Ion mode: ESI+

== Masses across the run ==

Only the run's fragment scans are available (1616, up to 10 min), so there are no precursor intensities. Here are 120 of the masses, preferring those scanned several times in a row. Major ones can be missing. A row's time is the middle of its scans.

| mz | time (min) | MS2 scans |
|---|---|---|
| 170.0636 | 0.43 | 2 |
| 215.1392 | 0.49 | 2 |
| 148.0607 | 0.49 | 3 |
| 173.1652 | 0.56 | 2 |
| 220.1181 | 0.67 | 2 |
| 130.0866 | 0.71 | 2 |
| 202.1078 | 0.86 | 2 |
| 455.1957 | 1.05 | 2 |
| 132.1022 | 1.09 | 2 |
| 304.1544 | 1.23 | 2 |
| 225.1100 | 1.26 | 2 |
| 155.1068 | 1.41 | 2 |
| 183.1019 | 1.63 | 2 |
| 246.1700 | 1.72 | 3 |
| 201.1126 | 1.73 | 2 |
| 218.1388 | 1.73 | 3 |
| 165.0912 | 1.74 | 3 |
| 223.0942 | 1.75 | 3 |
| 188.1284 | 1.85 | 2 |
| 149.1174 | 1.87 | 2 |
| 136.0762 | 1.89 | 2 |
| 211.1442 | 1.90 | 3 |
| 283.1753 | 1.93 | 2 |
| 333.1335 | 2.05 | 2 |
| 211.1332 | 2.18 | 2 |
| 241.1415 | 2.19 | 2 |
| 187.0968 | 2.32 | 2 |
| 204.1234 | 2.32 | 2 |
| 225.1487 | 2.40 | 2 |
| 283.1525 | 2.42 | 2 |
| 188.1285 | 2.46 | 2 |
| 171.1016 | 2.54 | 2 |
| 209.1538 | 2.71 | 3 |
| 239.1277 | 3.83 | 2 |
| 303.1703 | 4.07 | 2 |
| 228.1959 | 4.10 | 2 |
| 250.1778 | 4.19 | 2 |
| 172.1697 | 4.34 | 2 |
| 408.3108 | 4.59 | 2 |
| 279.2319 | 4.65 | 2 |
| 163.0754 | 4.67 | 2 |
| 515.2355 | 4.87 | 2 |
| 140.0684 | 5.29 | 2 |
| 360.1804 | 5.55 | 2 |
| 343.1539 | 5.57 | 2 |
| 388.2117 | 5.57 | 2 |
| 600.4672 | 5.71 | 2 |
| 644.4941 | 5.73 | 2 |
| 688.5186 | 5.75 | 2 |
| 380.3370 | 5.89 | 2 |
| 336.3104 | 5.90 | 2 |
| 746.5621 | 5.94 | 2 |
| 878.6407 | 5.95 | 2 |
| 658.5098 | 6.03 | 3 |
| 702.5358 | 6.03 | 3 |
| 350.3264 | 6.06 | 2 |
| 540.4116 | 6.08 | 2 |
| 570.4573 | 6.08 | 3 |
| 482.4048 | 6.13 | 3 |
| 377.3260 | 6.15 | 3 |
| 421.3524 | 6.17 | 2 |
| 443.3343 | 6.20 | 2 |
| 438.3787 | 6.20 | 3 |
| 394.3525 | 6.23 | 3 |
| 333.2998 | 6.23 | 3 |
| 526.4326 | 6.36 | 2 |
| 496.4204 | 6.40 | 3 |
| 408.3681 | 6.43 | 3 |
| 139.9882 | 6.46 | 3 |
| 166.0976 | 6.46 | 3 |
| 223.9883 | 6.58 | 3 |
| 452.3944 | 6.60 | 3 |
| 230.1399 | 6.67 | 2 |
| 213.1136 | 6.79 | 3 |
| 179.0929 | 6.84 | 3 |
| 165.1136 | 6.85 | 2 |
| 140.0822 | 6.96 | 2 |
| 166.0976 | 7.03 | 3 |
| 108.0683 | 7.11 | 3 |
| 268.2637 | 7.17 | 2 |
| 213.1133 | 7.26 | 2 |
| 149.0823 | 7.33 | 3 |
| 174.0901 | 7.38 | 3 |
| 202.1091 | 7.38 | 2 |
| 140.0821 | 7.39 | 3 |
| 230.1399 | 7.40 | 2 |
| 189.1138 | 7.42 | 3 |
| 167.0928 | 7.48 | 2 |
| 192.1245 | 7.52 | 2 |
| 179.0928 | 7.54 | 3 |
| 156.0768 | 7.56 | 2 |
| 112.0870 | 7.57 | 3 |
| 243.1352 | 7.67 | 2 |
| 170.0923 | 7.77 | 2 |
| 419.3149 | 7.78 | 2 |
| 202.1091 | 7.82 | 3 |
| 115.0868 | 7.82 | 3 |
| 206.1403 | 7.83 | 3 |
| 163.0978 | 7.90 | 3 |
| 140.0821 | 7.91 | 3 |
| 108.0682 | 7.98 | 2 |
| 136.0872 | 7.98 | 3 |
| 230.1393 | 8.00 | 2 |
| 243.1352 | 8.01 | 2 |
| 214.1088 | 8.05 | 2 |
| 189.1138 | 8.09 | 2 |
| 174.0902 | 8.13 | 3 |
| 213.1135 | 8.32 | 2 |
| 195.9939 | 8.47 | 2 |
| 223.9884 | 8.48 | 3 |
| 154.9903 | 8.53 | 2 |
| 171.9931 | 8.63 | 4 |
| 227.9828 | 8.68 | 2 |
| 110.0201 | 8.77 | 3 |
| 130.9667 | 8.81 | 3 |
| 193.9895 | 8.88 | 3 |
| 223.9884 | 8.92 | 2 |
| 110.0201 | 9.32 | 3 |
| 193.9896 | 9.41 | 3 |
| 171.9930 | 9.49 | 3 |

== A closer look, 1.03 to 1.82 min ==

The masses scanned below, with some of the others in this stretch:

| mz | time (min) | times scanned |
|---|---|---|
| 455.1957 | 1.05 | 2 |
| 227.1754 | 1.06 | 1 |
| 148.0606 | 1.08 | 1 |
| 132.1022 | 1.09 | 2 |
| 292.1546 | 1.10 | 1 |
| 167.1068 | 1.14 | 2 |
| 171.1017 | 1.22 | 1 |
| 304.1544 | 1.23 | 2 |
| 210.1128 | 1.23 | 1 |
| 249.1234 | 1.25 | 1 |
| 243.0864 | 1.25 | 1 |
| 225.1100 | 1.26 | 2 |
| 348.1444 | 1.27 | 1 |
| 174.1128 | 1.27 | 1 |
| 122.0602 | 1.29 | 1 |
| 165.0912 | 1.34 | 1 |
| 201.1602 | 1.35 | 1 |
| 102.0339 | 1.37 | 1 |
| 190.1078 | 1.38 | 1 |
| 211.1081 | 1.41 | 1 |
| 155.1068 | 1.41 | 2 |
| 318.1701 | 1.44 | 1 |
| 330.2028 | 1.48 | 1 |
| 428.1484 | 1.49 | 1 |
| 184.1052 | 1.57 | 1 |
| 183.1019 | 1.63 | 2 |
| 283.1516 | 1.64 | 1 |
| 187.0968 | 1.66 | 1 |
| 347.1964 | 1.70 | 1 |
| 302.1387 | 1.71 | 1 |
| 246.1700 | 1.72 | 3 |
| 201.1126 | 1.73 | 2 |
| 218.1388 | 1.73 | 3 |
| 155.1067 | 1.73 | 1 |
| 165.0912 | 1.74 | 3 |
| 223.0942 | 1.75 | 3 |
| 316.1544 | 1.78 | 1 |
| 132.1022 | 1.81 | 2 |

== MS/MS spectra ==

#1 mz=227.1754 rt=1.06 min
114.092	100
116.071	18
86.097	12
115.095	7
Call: Ion formula C12H23N2O2+; adduct and structure open. (p = 1.00). Class: Carboxylic acids and derivatives.
Annotated peaks:
m/z 116.071 C5H10NO2+
m/z 114.092 C6H12NO+
m/z 86.097 C5H12N+

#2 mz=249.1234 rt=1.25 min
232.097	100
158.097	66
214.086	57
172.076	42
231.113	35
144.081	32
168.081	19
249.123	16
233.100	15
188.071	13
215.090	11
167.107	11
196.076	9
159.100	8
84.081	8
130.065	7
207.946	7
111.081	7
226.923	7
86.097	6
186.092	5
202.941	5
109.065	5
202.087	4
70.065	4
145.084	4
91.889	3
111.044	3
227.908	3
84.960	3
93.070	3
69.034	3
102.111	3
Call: C13H17N2O3+; most likely C13H16N2O3 as [M+H]+. No structure assigned. (p = 0.78).
Annotated peaks:
m/z 249.123 C13H17N2O3+ precursor
m/z 232.097 C13H14NO3+ (NH3 lost)
m/z 231.113 C13H15N2O2+ (H2O lost)
m/z 214.086 C13H12NO2+ (H2O + NH3 lost)
m/z 202.087 C12H12NO2+ (CH5NO lost)
m/z 196.076 C13H10NO+ (2 H2O + NH3 lost)
m/z 188.071 C11H10NO2+ (C2H7NO lost)
m/z 186.092 C12H12NO+ (CH5NO2 lost)
m/z 172.076 C11H10NO+ (C2H7NO2 lost)
m/z 168.081 C12H10N+
m/z 167.107 C10H15O2+ (C3H2N2O lost)
m/z 158.097 C11H12N+ (C2H5NO3 lost)
m/z 144.081 C10H10N+
m/z 130.065 C9H8N+
m/z 111.081 C7H11O+
m/z 109.065 C7H9O+
m/z 86.097 C5H12N+
m/z 84.081 C5H10N+
Chance of each structure for C13H16N2O3 [M+H]+:
2-amino-3-[2-(2-hydroxyethyl)-1H-indol-3-yl]propanoic acid, NC(Cc1c(CCO)[nH]c2ccccc12)C(=O)O, p=19%
NC(CC12OCCC1Nc1ccccc12)C(=O)O, p=3%
NC(CC12CCOC1Nc1ccccc12)C(=O)O, p=3%
other, p=75%

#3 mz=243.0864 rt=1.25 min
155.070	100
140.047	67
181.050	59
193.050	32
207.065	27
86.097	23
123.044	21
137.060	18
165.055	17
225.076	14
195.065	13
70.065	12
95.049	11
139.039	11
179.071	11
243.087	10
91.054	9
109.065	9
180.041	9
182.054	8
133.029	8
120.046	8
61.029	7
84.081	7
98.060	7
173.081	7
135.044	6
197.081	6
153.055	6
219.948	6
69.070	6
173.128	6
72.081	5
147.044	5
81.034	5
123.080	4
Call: Formula C11H14O6 ([M+H]+), rings plus double bonds: 5. No structure assigned.
Annotated peaks:
m/z 243.087 C11H15O6+ precursor
m/z 225.076 C11H13O5+ (H2O lost)
m/z 207.065 C11H11O4+ (2 H2O lost)
m/z 197.081 C10H13O4+ (CH2O2 lost)
m/z 195.065 C10H11O4+ (CH4O2 lost)
m/z 193.050 C10H9O4+
m/z 181.050 C9H9O4+ (C2H6O2 lost)
m/z 179.071 C10H11O3+ (CH2O2 + H2O lost)
m/z 173.081 C8H13O4+ (C3H2O2 lost)
m/z 165.055 C9H9O3+ (C2H6O3 lost)
m/z 155.070 C8H11O3+ (C3H4O3 lost)
m/z 153.055 C8H9O3+ (C3H6O3 lost)
m/z 147.044 C9H7O2+
m/z 140.047 C7H8O3+•
m/z 139.039 C7H7O3+
m/z 137.060 C8H9O2+
m/z 135.044 C8H7O2+
m/z 133.029 C8H5O2+
m/z 123.080 C8H11O+
m/z 123.044 C7H7O2+
m/z 109.065 C7H9O+
m/z 95.049 C6H7O+
m/z 91.054 C7H7+
m/z 81.034 C5H5O+
m/z 69.070 C5H9+
m/z 61.029 C2H5O2+

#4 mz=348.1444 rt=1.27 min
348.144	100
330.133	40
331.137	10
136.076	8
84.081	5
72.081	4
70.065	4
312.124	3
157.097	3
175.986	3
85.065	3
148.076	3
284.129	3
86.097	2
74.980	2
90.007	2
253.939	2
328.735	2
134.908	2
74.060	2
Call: C18H22NO6+; most likely C18H21NO6 as [M+H]+. No structure assigned. (p = 0.75).
Annotated peaks:
m/z 348.144 C18H22NO6+ precursor
m/z 330.133 C18H20NO5+ (H2O lost)
m/z 312.124 C18H18NO4+ (2 H2O lost)
m/z 284.129 C17H18NO3+ (CH2O2 + H2O lost)
m/z 148.076 C9H10NO+
m/z 136.076 C8H10NO+
m/z 86.097 C5H12N+
m/z 85.065 C5H9O+
m/z 84.081 C5H10N+
m/z 74.060 C3H8NO+
m/z 72.081 C4H10N+
m/z 70.065 C4H8N+

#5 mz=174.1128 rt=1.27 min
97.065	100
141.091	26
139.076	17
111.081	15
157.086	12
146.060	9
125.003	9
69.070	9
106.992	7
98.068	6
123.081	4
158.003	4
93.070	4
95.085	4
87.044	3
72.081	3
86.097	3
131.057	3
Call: C8H16NO3+; most likely C8H12O3 as [M+NH4]+. No structure assigned. (p = 0.79).
Annotated peaks:
m/z 157.086 C8H13O3+ (NH3 lost)
m/z 139.076 C8H11O2+ (H2O + NH3 lost)
m/z 111.081 C7H11O+ (CH5NO2 lost)
m/z 97.065 C6H9O+ (C2H7NO2 lost)
m/z 93.070 C7H9+
m/z 69.070 C5H9+

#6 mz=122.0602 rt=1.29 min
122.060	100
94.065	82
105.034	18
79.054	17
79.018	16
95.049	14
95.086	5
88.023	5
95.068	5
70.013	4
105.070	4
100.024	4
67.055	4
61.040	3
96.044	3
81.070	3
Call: Ion formula C7H8NO+; adduct and structure open. (p = 1.00).
Annotated peaks:
m/z 122.060 C7H8NO+ precursor
m/z 105.034 C7H5O+ (NH3 lost)
m/z 95.049 C6H7O+ (HCN lost)
m/z 94.065 C6H8N+ (CO lost)
m/z 79.054 C6H7+ (HNCO lost)
m/z 79.018 C5H3O+ (C2H5N lost)
m/z 67.055 C5H7+ (C2HNO lost)

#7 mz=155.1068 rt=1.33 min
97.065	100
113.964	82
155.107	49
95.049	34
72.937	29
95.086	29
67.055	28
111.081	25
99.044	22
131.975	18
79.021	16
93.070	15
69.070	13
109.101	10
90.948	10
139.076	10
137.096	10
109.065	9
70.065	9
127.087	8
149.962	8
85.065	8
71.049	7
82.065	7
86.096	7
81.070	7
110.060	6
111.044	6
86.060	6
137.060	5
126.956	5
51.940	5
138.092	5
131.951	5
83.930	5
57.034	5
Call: C9H15O2+; most likely C9H14O2 as [M+H]+. No structure assigned. (p = 0.96).
Annotated peaks:
m/z 155.107 C9H15O2+ precursor
m/z 139.076 C8H11O2+ (CH4 lost)
m/z 137.096 C9H13O+ (H2O lost)
m/z 111.081 C7H11O+ (C2H4O lost)
m/z 111.044 C6H7O2+ (C3H8 lost)
m/z 109.101 C8H13+ (CH2O2 lost)
m/z 109.065 C7H9O+ (C2H6O lost)
m/z 99.044 C5H7O2+ (C4H8 lost)
m/z 97.065 C6H9O+ (C3H6O lost)
m/z 95.086 C7H11+ (C2H4O2 lost)
m/z 95.049 C6H7O+ (C3H8O lost)
m/z 93.070 C7H9+ (C2H6O2 lost)
m/z 85.065 C5H9O+ (C4H6O lost)
m/z 81.070 C6H9+ (C3H6O2 lost)
m/z 71.049 C4H7O+ (C5H8O lost)
m/z 69.070 C5H9+ (C4H6O2 lost)
m/z 67.055 C5H7+ (C4H8O2 lost)
m/z 57.034 C3H5O+ (C6H10O lost)

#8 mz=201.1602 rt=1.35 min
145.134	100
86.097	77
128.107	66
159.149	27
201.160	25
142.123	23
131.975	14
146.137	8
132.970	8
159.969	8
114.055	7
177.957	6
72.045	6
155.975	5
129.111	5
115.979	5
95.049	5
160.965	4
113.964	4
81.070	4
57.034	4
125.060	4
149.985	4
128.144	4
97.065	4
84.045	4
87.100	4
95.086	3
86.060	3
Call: C10H20N2O2, [M+H]+: CCC(=O)NCCCCCNC(C)=O or an isomer (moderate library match).
Annotated peaks:
m/z 201.160 C10H21N2O2+ precursor
m/z 159.149 C8H19N2O+ (C2H2O lost)
m/z 145.134 C7H17N2O+ (C3H4O lost)
m/z 142.123 C8H16NO+ (C2H5NO lost)
m/z 128.107 C7H14NO+ (C3H7NO lost)
m/z 95.049 C6H7O+
m/z 86.097 C5H12N+
m/z 86.060 C4H8NO+
m/z 84.045 C4H6NO+
m/z 72.045 C3H6NO+
m/z 57.034 C3H5O+

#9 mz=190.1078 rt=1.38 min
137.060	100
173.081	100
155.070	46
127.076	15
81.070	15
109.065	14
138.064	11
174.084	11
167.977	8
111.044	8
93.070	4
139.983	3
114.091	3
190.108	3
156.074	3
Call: C8H16NO4+; most likely C8H12O4 as [M+NH4]+. No structure assigned. (p = 0.96).
Annotated peaks:
m/z 190.108 C8H16NO4+ precursor
m/z 173.081 C8H13O4+ (NH3 lost)
m/z 155.070 C8H11O3+ (H2O + NH3 lost)
m/z 137.060 C8H9O2+ (2 H2O + NH3 lost)
m/z 127.076 C7H11O2+ (CH5NO2 lost)
m/z 111.044 C6H7O2+
m/z 109.065 C7H9O+
m/z 93.070 C7H9+
m/z 81.070 C6H9+

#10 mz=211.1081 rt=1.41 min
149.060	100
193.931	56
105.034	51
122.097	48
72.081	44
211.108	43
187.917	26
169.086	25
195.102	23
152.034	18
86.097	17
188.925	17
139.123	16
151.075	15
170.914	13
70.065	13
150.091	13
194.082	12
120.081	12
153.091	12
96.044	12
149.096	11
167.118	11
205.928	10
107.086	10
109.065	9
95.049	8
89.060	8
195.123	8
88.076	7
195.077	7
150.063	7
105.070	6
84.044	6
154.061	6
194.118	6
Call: C10H15N2O3+; most likely C10H14N2O3 as [M+H]+. No structure assigned. (p = 0.76).
Annotated peaks:
m/z 211.108 C10H15N2O3+ precursor
m/z 195.077 C9H11N2O3+ (CH4 lost)
m/z 194.082 C10H12NO3+ (NH3 lost)
m/z 169.086 C9H13O3+ (CH2N2 lost)
m/z 167.118 C9H15N2O+ (CO2 lost)
m/z 153.091 C9H13O2+ (CH2N2O lost)
m/z 152.034 C7H6NO3+ (C3H9N lost)
m/z 151.075 C9H11O2+ (CH4N2O lost)
m/z 150.091 C9H12NO+ (CH3NO2 lost)
m/z 149.060 C9H9O2+ (CH6N2O lost)
m/z 139.123 C8H15N2+ (C2O3 lost)
m/z 122.097 C8H12N+ (C2H3NO3 lost)
m/z 120.081 C8H10N+ (C2H5NO3 lost)
m/z 109.065 C7H9O+
m/z 107.086 C8H11+
m/z 105.070 C8H9+
m/z 105.034 C7H5O+
m/z 96.044 C5H6NO+
m/z 95.049 C6H7O+
m/z 89.060 C4H9O2+
m/z 88.076 C4H10NO+
m/z 86.097 C5H12N+
m/z 84.044 C4H6NO+
m/z 72.081 C4H10N+
m/z 70.065 C4H8N+
Chance of each structure for C10H14N2O3 [M+H]+:
NCCCCn1c(C=O)ccc1C(=O)O (in silico), p=7%
NCCCCNC(=O)C=C1C=CC(=O)O1 (in silico), p=4%
other, p=89%

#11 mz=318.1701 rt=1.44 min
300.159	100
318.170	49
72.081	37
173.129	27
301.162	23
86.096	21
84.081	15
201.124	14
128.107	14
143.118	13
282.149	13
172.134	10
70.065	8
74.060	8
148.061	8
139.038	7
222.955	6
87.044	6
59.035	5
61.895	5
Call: Ion formula C18H24NO4+; adduct and structure open. (p = 0.92).
Annotated peaks:
m/z 318.170 C18H24NO4+ precursor
m/z 300.159 C18H22NO3+ (H2O lost)
m/z 282.149 C18H20NO2+ (2 H2O lost)
m/z 172.134 C9H18NO2+
m/z 148.061 C5H10NO4+
m/z 139.038 C7H7O3+
m/z 128.107 C7H14NO+
m/z 87.044 C4H7O2+
m/z 86.096 C5H12N+
m/z 84.081 C5H10N+
m/z 74.060 C3H8NO+
m/z 72.081 C4H10N+
m/z 70.065 C4H8N+

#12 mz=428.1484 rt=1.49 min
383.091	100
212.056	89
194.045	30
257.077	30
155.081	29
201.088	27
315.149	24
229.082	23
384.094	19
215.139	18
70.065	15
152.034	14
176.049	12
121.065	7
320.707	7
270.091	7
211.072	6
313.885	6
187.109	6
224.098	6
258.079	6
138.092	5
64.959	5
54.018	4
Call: Neutral losses: C2H7N to 383.091. By mass alone: 155.081 C7H11N2O2+, 138.092 C8H12NO+, 121.065 C8H9O+, 70.065 C4H8N+. Candidate ion formulas, none certain: C18H26N3O7S+, score 0.30. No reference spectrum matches.

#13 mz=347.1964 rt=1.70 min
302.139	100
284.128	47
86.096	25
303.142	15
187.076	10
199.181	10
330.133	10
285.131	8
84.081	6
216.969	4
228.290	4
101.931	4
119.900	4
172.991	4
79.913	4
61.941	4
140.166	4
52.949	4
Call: Best ion formula, uncertain: C19H27N2O4+. (p = 0.87).
Annotated peaks:
m/z 302.139 C17H20NO4+ (C2H7N lost)
m/z 284.128 C17H18NO3+
m/z 199.181 C11H23N2O+
m/z 187.076 C12H11O2+
m/z 86.096 C5H12N+
m/z 84.081 C5H10N+

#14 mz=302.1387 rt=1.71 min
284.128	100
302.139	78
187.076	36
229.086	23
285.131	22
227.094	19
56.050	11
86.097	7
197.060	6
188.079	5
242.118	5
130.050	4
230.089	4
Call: Ion formula C17H20NO4+; adduct and structure open. (p = 1.00). Class: Phenanthrenes and derivatives.
Annotated peaks:
m/z 302.139 C17H20NO4+ precursor
m/z 284.128 C17H18NO3+ (H2O lost)
m/z 242.118 C15H16NO2+ (C2H4O2 lost)
m/z 229.086 C14H13O3+ (C3H7NO lost)
m/z 227.094 C14H13NO2+•
m/z 197.060 C13H9O2+
m/z 187.076 C12H11O2+
m/z 130.050 C5H8NO3+
m/z 86.097 C5H12N+
m/z 56.050 C3H6N+

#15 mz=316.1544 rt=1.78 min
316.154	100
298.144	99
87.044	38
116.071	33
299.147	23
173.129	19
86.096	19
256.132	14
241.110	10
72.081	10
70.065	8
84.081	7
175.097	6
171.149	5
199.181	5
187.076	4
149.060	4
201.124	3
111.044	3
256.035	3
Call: oxycodone, COc1ccc2c3c1OC1C(=O)CCC4(O)C(C2)N(C)CCC314 or a close isomer (C18H21NO4, [M+H]+). (p = 0.92).
Annotated peaks:
m/z 316.154 C18H22NO4+ precursor
m/z 298.144 C18H20NO3+ (H2O lost)
m/z 187.076 C12H11O2+
m/z 175.097 C8H15O4+
m/z 116.071 C5H10NO2+
m/z 87.044 C4H7O2+
m/z 86.096 C5H12N+
m/z 84.081 C5H10N+
m/z 72.081 C4H10N+
m/z 70.065 C4H8N+
Chance of each structure for C18H21NO4 [M+H]+:
oxycodone, COc1ccc2c3c1OC1C(=O)CCC4(O)C(C2)N(C)CCC314, p=44%
CN1CCC23c4c5ccc(O)c4OC2C(=O)CCC3(O)C(C5)C1, p=10%
CN1CCCC23c4c5ccc(O)c4OC2C(=O)CCC3(O)C1C5, p=5%
CC1CN(C)C2Cc3ccc(O)c4c3C13C(O4)C(=O)CCC23O, p=5%
other, p=36%

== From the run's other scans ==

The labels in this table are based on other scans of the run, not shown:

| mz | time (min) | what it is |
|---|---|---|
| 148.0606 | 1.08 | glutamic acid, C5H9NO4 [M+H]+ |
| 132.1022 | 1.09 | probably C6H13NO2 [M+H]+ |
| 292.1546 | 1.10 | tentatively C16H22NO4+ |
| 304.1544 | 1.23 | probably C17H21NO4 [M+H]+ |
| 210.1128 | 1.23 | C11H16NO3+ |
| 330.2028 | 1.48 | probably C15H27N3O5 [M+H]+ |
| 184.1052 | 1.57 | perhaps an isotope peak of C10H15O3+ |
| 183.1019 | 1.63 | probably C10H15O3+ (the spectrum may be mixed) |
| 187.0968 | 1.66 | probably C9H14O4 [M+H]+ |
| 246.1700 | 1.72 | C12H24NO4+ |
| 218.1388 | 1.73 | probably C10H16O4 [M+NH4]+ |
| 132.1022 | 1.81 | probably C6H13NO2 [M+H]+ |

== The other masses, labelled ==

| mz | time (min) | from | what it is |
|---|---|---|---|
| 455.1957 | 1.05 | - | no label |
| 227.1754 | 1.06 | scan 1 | C12H23N2O2+ |
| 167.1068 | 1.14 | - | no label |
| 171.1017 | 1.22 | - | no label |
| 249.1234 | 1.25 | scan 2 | probably C13H16N2O3 [M+H]+ |
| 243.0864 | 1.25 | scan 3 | probably C11H14O6 [M+H]+ |
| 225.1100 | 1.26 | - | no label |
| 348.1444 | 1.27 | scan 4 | probably C18H21NO6 [M+H]+ |
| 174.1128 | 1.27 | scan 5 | probably C8H12O3 [M+NH4]+ |
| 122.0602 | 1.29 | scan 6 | C7H8NO+ |
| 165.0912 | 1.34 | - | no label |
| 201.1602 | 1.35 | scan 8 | tentatively CCC(=O)NCCCCCNC(C)=O or an isomer, C10H20N2O2 [M+H]+ |
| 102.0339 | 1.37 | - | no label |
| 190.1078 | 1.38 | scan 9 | probably C8H12O4 [M+NH4]+ |
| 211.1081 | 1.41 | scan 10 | probably C10H14N2O3 [M+H]+ |
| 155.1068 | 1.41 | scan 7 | probably C9H14O2 [M+H]+ |
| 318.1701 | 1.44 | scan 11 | C18H24NO4+ |
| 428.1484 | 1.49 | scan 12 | no label |
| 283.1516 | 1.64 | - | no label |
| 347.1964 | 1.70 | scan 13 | tentatively C19H27N2O4+ |
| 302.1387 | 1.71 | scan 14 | C17H20NO4+ |
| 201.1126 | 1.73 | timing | probably [M+H]+ of the molecule that gives 218.1388 (C10H16O4) |
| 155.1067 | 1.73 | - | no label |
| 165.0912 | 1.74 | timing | probably [M+H-2H2O]+ of the molecule that gives 218.1388 (C10H16O4) |
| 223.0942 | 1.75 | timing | probably [M+Na]+ of the molecule that gives 218.1388 (C10H16O4) |
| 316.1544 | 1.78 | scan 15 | oxycodone or an isomer, C18H21NO4 [M+H]+ |

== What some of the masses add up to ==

- At 1.73 min, 4 masses probably come from one molecule, C10H16O4: 218.1388 [M+NH4]+, 201.1126 [M+H]+, 223.0942 [M+Na]+ and 165.0912 [M+H-2H2O]+.